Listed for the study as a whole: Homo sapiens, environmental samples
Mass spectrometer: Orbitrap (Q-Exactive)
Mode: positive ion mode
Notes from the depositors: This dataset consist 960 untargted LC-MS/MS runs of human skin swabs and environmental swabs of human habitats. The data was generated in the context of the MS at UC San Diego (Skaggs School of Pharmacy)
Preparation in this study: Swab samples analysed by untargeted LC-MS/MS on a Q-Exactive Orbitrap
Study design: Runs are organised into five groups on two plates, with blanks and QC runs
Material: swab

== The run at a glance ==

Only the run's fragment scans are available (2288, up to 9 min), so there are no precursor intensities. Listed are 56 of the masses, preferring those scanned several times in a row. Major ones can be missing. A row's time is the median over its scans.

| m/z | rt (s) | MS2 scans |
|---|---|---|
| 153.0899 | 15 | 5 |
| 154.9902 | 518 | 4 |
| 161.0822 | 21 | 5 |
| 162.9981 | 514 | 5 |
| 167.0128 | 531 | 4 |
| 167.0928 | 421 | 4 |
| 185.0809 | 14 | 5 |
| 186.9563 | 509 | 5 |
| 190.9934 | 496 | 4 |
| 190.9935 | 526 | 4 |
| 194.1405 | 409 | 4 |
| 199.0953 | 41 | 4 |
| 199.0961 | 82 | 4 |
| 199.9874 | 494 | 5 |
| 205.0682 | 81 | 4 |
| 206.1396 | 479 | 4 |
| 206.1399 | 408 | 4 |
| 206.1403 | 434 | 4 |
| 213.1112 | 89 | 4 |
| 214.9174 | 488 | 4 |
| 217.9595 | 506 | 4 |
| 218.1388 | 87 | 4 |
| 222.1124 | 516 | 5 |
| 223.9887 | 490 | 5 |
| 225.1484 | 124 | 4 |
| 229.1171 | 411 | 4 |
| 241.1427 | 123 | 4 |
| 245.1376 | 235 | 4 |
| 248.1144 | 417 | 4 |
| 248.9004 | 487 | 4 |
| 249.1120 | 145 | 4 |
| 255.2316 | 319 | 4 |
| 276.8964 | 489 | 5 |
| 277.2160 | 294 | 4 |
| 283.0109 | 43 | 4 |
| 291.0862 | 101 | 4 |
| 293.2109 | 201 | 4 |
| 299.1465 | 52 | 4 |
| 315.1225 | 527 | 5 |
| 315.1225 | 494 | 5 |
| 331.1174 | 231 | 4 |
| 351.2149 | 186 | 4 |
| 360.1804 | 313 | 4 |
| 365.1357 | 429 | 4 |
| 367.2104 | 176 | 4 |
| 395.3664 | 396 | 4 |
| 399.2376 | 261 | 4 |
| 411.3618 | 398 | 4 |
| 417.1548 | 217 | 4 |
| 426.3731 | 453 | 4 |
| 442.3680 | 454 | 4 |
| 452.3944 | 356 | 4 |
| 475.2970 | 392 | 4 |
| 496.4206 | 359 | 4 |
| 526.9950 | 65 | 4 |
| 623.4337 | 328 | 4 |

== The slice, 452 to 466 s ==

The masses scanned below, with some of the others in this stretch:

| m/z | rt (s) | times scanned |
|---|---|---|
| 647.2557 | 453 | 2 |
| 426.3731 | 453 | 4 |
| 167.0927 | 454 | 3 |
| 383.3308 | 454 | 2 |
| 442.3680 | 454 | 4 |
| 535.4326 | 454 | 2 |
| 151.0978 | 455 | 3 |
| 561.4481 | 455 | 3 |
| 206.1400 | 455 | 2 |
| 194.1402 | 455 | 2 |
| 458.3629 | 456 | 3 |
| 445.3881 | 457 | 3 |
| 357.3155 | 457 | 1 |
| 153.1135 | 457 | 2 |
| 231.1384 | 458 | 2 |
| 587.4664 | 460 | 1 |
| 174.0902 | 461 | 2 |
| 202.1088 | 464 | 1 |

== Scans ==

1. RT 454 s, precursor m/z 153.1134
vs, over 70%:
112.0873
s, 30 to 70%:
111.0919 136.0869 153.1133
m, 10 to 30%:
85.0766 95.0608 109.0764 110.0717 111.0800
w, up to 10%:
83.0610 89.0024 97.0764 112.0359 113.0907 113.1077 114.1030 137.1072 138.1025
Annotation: Composition C7H13N4+; not identified further. Confidence 1.00.
Peak formulas, by exact mass:
  153.1133 precursor
  136.0869 C7H10N3+ (NH3 lost)
  114.1030 C5H12N3+ (C2HN lost)
  113.1077 C6H13N2+ (CN2 lost)
  112.0873 C5H10N3+ (C2H3N lost)
  111.0919 C6H11N2+ (CH2N2 lost)
  110.0717 C5H8N3+ (C2H5N lost)
  109.0764 C6H9N2+ (CH4N2 lost)
  97.0764 C5H9N2+ (C2H4N2 lost)
  95.0608 C5H7N2+ (C2H6N2 lost)
  85.0766 C4H9N2+ (C3H4N2 lost)
  83.0610 C4H7N2+ (C3H6N2 lost)

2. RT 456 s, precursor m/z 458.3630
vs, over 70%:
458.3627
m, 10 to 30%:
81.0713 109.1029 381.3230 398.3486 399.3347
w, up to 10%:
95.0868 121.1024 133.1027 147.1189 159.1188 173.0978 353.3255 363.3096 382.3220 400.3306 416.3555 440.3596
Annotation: Best ion formula, uncertain: C29H48NO3+. A better scan would help confirm this.

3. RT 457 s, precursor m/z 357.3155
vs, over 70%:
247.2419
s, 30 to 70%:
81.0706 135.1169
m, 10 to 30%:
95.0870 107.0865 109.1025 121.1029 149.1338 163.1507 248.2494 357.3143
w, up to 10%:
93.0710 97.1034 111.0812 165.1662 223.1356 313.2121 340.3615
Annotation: Composition C25H41O+; not identified further. Confidence 0.97.
Peak formulas, by exact mass:
  357.3143 precursor
  247.2419 C18H31+ (C7H10O lost)
  135.1169 C10H15+
  111.0812 C7H11O+
  107.0865 C8H11+
  81.0706 C6H9+

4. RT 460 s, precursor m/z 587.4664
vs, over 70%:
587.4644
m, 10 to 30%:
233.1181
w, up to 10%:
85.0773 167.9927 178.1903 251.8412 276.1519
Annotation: Best ion formula, uncertain: C37H63O5+. Confidence 0.75.
Chance of each structure for C37H66O7 [M+H-2H2O]+:
  Bullatacin, CCCCCCCCCCC(O)C1CCC(C2CCC(C(O)CCCCCCCCCCC(O)CC3=CC(C)OC3=O)O2)O1 (12%)
  something else (88%)
Peak formulas, by exact mass:
  587.4644 precursor
  276.1519 C20H20O+•
  233.1181 C14H17O3+

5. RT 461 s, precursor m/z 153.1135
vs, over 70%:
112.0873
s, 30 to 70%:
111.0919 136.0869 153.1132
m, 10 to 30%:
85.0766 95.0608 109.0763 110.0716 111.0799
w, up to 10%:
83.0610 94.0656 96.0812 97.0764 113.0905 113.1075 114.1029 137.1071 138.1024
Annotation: Composition C7H13N4+; not identified further. Confidence 1.00.
Peak formulas, by exact mass:
  153.1132 precursor
  136.0869 C7H10N3+ (NH3 lost)
  114.1029 C5H12N3+ (C2HN lost)
  113.1075 C6H13N2+ (CN2 lost)
  112.0873 C5H10N3+ (C2H3N lost)
  111.0919 C6H11N2+ (CH2N2 lost)
  110.0716 C5H8N3+ (C2H5N lost)
  109.0763 C6H9N2+ (CH4N2 lost)
  97.0764 C5H9N2+ (C2H4N2 lost)
  95.0608 C5H7N2+ (C2H6N2 lost)
  85.0766 C4H9N2+ (C3H4N2 lost)
  83.0610 C4H7N2+ (C3H6N2 lost)

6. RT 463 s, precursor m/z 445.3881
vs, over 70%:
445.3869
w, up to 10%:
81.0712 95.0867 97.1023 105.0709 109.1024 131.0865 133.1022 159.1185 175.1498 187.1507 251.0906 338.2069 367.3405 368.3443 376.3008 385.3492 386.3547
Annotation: Neutral losses: C6H6 to 367.3405. Low-mass fragments fit 131.0865 C10H11+.

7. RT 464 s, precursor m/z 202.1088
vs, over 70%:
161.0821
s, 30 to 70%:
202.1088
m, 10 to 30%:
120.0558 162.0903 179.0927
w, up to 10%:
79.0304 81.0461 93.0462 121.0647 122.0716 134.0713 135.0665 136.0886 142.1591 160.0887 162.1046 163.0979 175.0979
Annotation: Composition C10H12N5+; not identified further. Confidence 0.99.
Peak formulas, by exact mass:
  202.1088 precursor
  175.0979 C9H11N4+ (HCN lost)
  163.0979 C8H11N4+ (C2HN lost)
  162.0903 C8H10N4+•
  161.0821 C8H9N4+ (C2H3N lost)
  135.0665 C6H7N4+ (C4H5N lost)
  134.0713 C7H8N3+ (C3H4N2 lost)
  122.0716 C6H8N3+ (C4H4N2 lost)
  120.0558 C6H6N3+ (C4H6N2 lost)

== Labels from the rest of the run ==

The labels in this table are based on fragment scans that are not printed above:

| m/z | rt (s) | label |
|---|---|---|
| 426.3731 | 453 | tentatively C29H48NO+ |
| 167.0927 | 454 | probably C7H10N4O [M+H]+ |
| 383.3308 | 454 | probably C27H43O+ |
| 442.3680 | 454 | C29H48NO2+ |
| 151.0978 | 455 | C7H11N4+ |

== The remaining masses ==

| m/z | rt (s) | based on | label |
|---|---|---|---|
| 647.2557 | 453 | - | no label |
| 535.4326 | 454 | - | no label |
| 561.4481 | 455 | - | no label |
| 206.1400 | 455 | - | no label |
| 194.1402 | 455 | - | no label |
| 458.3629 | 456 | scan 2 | tentatively C29H48NO3+ |
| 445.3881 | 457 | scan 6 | no label |
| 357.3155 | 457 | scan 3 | C25H41O+ |
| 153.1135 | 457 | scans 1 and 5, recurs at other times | C7H13N4+ (perhaps background, or a peak's tail) |
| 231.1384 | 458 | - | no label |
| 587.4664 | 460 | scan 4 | tentatively C37H63O5+ |
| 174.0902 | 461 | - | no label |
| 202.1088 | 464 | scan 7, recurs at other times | C10H12N5+ (perhaps background, or a peak's tail) |